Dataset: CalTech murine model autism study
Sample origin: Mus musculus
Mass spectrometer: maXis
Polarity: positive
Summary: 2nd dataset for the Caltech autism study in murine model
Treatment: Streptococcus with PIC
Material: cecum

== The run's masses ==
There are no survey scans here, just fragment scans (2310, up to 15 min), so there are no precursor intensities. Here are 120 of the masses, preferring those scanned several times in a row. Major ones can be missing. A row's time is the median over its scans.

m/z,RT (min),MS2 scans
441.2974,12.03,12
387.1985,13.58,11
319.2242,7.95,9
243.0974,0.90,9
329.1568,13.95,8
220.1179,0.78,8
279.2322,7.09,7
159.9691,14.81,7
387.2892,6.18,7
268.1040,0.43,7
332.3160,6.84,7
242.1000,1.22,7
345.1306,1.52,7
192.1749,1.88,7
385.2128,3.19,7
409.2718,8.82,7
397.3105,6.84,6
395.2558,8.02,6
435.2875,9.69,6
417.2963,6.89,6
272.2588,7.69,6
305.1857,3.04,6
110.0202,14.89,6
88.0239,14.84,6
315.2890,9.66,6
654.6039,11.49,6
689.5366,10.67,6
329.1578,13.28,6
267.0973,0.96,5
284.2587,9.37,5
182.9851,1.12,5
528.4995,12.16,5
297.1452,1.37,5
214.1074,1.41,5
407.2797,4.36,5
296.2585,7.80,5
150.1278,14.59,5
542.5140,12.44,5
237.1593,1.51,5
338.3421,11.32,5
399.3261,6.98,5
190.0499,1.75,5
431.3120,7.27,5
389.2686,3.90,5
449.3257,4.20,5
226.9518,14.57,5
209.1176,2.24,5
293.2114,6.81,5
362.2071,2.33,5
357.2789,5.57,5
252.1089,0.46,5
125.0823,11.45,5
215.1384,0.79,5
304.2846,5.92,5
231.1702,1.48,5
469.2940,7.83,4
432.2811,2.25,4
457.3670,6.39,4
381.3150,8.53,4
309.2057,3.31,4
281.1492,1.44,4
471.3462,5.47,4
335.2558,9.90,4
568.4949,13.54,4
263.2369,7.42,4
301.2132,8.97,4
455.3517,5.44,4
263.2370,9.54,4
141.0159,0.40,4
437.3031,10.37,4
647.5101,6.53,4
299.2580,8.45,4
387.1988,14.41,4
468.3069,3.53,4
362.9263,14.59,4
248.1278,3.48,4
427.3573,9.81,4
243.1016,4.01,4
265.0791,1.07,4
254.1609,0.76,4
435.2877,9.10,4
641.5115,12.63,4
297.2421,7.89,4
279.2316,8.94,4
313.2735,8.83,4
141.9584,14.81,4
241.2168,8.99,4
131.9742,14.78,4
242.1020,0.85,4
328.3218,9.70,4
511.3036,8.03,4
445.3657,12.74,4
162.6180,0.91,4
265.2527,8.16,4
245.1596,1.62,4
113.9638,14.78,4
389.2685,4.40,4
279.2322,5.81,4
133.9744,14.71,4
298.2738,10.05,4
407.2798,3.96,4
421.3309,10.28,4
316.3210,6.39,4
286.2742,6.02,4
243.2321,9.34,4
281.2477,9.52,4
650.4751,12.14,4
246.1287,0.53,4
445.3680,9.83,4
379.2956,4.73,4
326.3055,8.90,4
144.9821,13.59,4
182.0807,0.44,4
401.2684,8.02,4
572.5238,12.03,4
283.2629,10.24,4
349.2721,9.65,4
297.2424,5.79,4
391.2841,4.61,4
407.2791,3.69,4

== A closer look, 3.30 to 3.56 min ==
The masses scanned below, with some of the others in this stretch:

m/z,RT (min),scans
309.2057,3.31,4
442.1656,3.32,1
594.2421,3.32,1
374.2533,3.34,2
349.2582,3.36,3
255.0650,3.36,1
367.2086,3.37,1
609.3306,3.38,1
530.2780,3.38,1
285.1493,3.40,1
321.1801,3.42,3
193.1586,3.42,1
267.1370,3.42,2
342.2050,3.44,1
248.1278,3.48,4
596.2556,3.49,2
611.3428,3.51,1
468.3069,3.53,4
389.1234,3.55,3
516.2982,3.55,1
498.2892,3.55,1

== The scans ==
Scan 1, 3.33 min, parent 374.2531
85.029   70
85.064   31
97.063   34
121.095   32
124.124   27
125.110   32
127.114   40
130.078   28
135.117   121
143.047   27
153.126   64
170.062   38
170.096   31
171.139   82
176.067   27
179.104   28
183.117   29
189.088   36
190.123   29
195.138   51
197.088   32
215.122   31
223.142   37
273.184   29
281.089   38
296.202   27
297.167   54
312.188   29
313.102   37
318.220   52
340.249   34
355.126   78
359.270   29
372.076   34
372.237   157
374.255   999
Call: Level 3: CAR 12:1;O2 | C19H35NO6 | [M+H]+. The places of the oxygens and of any double bond are not determined.

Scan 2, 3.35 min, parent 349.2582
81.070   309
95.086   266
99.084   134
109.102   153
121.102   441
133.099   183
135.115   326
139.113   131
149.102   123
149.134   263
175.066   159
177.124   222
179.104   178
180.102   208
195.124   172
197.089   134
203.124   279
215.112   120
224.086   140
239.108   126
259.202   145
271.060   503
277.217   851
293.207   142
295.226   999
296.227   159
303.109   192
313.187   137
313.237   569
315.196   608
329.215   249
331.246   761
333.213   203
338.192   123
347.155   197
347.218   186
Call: Assigned product ions: 331.246 C18H35O5+, 313.237 C18H33O4+, 295.226 C18H31O3+, 277.217 C18H29O2+. Likely formula C18H36O6 ([M+H]+, ion C18H37O6+).

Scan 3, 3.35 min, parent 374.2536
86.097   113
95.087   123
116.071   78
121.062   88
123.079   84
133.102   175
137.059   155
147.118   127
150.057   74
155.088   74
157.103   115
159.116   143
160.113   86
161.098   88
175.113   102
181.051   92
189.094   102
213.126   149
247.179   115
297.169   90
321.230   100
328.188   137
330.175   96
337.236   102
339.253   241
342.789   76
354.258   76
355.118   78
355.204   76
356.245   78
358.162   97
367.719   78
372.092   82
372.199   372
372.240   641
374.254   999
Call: Losses from the precursor: H2O to 356.245. Small ions: 160.113 C11H14N+, 147.118 C11H15+, 133.102 C10H13+, 116.071 C5H10NO2+, 86.097 C5H12N+. Often a marker: 86.097 (leucine or isoleucine immonium); isomers are possible.

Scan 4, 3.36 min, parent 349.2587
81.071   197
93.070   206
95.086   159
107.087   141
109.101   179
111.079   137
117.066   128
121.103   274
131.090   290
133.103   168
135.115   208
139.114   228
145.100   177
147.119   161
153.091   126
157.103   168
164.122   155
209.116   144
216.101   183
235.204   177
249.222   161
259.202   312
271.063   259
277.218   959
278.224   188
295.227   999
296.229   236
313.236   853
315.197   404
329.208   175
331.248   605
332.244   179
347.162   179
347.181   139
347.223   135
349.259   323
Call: Likely formula C18H36O6 ([M+H]+, ion C18H37O6+). Estimated probability 0.79.
Possible structures for C18H36O6 [M+H]+ (probability):
  0.38 9,10,12,13-Tetrahydroxyoctadecanoic acid, CCCCCC(O)C(O)CC(O)C(O)CCCCCCCC(=O)O
  0.11 Tetrasclerol E, CCCC(O)C(O)CCC(O)C(O)CCCCCCCCC(=O)O
  0.04 9,10,11,12-tetrahydroxyoctadecanoic acid, CCCCCCC(O)C(O)C(O)C(O)CCCCCCCC(=O)O
  0.47 something else

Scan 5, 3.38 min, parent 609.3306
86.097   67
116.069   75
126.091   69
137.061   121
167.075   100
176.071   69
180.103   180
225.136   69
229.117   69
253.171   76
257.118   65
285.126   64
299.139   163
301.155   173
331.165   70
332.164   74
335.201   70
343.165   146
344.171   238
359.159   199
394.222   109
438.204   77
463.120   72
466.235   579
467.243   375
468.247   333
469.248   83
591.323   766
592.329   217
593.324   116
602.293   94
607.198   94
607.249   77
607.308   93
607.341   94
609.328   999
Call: Likely formula C33H44N4O7 ([M+H]+, ion C33H45N4O7+). Estimated probability 0.94.

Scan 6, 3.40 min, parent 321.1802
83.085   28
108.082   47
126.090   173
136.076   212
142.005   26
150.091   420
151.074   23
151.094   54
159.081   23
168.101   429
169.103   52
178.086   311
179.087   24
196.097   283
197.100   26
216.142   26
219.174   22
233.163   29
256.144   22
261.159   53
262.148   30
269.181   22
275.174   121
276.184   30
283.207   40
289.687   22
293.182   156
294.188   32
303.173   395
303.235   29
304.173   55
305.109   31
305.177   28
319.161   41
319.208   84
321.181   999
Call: Assigned product ions: 196.097 C10H14NO3+, 178.086 C10H12NO2+, 168.101 C9H14NO2+, 150.091 C9H12NO+, 136.076 C8H10NO+, 126.090 C7H12NO+. Likely formula C17H24N2O4 ([M+H]+, ion C17H25N2O4+). Estimated probability 0.89.

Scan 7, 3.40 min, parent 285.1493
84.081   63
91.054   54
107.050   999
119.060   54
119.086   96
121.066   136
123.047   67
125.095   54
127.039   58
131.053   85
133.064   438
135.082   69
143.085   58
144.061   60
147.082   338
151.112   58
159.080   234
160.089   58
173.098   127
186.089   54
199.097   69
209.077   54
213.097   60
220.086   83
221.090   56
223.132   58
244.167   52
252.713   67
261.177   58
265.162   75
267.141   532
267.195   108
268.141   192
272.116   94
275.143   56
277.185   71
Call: Composition C18H21O3+; not identified further. Estimated probability 0.99.

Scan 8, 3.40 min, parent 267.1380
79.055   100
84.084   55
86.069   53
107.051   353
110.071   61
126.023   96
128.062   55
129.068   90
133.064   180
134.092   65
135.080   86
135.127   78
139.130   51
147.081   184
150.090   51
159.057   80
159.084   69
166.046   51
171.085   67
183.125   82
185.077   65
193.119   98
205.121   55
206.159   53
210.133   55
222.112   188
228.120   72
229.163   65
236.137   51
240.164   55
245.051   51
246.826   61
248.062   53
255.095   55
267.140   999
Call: Tentative composition C18H19O2+.

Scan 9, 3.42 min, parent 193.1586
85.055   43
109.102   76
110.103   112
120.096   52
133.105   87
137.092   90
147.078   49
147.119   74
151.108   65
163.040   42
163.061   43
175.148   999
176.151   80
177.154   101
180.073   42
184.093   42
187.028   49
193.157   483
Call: Likely formula C13H20O ([M+H]+, ion C13H21O+). Estimated probability 0.72.
Possible structures for C13H20O [M+H]+ (probability):
  0.16 Edulan II, CC1CC=C2C(C)(C)CC=CC2(C)O1
  0.14 Isospirene, CC1=CCC(C)C(C)C12C=CC(C)O2
  0.08 3,3a,7,7-tetramethyl-1,5,6,7a-tetrahydroinden-4-one, CC1=CCC2C(C)(C)CCC(=O)C12C
  0.07 1-methyl-6-propan-2-yl-1,2,3,3a,5,7a-hexahydroinden-4-one, CC(C)C1=CC2C(C)CCC2C(=O)C1
  0.55 something else

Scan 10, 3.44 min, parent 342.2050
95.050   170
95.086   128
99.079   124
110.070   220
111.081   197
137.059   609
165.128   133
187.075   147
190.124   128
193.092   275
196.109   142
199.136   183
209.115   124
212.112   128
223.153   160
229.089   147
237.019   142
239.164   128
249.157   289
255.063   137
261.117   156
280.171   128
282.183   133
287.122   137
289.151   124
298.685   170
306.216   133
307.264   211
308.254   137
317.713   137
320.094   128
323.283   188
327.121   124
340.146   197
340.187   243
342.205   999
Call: Losses from the precursor: C2H4O2 to 282.183. Small ions: 111.081 C7H11O+, 95.086 C7H11+.

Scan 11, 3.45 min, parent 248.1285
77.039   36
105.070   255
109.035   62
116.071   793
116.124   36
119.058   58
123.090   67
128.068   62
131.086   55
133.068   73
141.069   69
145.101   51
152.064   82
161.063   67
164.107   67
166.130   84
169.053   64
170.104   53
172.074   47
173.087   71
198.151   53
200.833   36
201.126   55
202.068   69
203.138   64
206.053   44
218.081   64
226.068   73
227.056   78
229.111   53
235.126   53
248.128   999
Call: Likely formula C14H17NO3 ([M+H]+, ion C14H18NO3+). Estimated probability 0.86. Likely class: Carboxylic acids and derivatives.
Possible structures for C14H17NO3 [M+H]+ (probability):
  0.10 1-(3-phenylpropanoyl)pyrrolidine-2-carboxylic acid, O=C(O)C1CCCN1C(=O)CCc1ccccc1
  0.90 something else

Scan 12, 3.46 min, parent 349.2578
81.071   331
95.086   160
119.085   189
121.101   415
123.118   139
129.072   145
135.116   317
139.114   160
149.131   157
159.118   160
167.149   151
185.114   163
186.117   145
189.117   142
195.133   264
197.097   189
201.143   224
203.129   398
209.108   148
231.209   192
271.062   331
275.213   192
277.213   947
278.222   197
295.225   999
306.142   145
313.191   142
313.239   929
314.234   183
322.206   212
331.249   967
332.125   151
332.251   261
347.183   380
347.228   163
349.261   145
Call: Losses from the precursor: H2O to 331.249, 2 H2O to 313.239, 3 H2O to 295.225. Small ions: 159.118 C12H15+, 123.118 C9H15+, 121.101 C9H13+, 95.086 C7H11+, 81.071 C6H9+.

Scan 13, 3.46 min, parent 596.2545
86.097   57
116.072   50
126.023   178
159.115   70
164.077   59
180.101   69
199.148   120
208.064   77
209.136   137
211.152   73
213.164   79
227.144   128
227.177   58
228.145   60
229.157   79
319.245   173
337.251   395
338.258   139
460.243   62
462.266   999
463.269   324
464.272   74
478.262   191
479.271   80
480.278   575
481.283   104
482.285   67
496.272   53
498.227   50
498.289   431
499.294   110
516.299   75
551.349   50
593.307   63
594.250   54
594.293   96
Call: [M+H]+ of C26H45NO10S2; a weak lead is 3-Sulfocholyltaurine, CC(CCC(=O)NCCS(=O)(=O)O)C1CCC2C3C(O)CC4CC(OS(=O)(=O)O)CCC4(C)C3CC(O)C12C or something close to it. Estimated probability 0.52.
Possible structures for C26H45NO10S2 [M+H]+ (probability):
  0.32 3-Sulfocholyltaurine, CC(CCC(=O)NCCS(=O)(=O)O)C1CCC2C3C(O)CC4CC(OS(=O)(=O)O)CCC4(C)C3CC(O)C12C
  0.07 CC(CCC(=O)NCCS(=O)(=O)O)C1CCC2C3C(OS(=O)(=O)O)CC4CC(O)CCC4(C)C3CC(O)C12C
  0.03 CC(CCC(=O)NCCS(=O)(=O)O)C1CCC2C3C(OS(=O)(=O)O)C(O)C4CC(O)CCC4(C)C3CCC12C
  0.58 something else

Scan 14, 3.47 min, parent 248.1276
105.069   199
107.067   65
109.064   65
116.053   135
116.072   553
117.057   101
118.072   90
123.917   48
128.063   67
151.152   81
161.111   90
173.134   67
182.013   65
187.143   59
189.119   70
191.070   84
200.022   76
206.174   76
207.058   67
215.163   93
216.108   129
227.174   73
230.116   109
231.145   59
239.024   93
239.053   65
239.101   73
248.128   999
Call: Peaks explained: 191.070 C11H11O3+, 173.134 C13H17+, 116.072 C5H10NO2+, 105.069 C8H9+. Likely formula C14H17NO3 ([M+H]+, ion C14H18NO3+).

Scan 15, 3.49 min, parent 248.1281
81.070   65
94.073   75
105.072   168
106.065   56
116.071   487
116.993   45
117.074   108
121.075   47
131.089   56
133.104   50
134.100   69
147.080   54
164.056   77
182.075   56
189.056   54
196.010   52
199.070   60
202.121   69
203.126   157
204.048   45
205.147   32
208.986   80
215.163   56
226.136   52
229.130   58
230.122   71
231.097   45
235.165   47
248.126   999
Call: Likely formula C14H17NO3 ([M+H]+, ion C14H18NO3+).

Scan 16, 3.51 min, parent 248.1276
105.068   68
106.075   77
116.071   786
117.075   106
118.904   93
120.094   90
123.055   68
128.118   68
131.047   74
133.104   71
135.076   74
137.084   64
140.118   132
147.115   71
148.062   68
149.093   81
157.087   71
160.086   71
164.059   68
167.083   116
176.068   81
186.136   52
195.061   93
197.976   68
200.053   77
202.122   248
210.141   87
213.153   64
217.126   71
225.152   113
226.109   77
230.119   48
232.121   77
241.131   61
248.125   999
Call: Candidate ion formulas, none certain: C14H18NO3+, score 0.72. Top candidate: [M+H]+ of C14H17NO3. Assuming C14H18NO3+: assigned product ions: 230.119 C14H16NO2+, 202.122 C13H16NO+, 157.087 C8H13O3+, 116.071 C5H10NO2+. Losses from the precursor: CH2O2 to 202.122.

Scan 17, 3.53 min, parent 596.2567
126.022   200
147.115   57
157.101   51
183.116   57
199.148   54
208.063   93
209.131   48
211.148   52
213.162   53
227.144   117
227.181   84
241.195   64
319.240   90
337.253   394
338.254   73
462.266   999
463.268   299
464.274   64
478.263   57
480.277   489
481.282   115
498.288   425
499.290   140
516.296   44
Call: [M+H]+ of C26H45NO10S2; a weak lead is 3-Sulfocholyltaurine, CC(CCC(=O)NCCS(=O)(=O)O)C1CCC2C3C(O)CC4CC(OS(=O)(=O)O)CCC4(C)C3CC(O)C12C or something close to it. Estimated probability 0.52.
Possible structures for C26H45NO10S2 [M+H]+ (probability):
  0.32 3-Sulfocholyltaurine, CC(CCC(=O)NCCS(=O)(=O)O)C1CCC2C3C(O)CC4CC(OS(=O)(=O)O)CCC4(C)C3CC(O)C12C
  0.07 CC(CCC(=O)NCCS(=O)(=O)O)C1CCC2C3C(OS(=O)(=O)O)CC4CC(O)CCC4(C)C3CC(O)C12C
  0.03 CC(CCC(=O)NCCS(=O)(=O)O)C1CCC2C3C(OS(=O)(=O)O)C(O)C4CC(O)CCC4(C)C3CCC12C
  0.58 something else

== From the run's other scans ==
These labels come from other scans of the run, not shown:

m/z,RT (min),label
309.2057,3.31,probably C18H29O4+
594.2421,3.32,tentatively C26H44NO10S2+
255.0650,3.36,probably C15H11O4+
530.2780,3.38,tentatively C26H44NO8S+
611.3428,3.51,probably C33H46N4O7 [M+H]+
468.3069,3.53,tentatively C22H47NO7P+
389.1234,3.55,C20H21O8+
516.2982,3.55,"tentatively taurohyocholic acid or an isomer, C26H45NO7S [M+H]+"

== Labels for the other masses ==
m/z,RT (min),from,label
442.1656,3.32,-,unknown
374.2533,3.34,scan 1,"CAR 12:1;O2, C19H35NO6 [M+H]+"
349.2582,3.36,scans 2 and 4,probably C18H36O6 [M+H]+
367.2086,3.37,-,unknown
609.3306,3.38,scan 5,probably C33H44N4O7 [M+H]+
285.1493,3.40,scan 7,C18H21O3+
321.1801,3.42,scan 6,probably C17H24N2O4 [M+H]+
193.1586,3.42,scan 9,probably C13H20O [M+H]+
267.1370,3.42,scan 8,tentatively C18H19O2+
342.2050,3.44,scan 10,unknown
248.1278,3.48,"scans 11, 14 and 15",probably C14H17NO3 [M+H]+
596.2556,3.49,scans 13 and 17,"tentatively 3-Sulfocholyltaurine or an isomer, C26H45NO10S2 [M+H]+"
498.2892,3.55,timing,probably [M+H-H2O]+ of the molecule that gives 516.2982 (tentatively taurohyocholic acid or an isomer)

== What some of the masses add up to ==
- At 3.55 min, 2 masses probably come from one molecule, tentatively taurohyocholic acid or an isomer (C26H45NO7S): 516.2982 [M+H]+ and 498.2892 [M+H-H2O]+.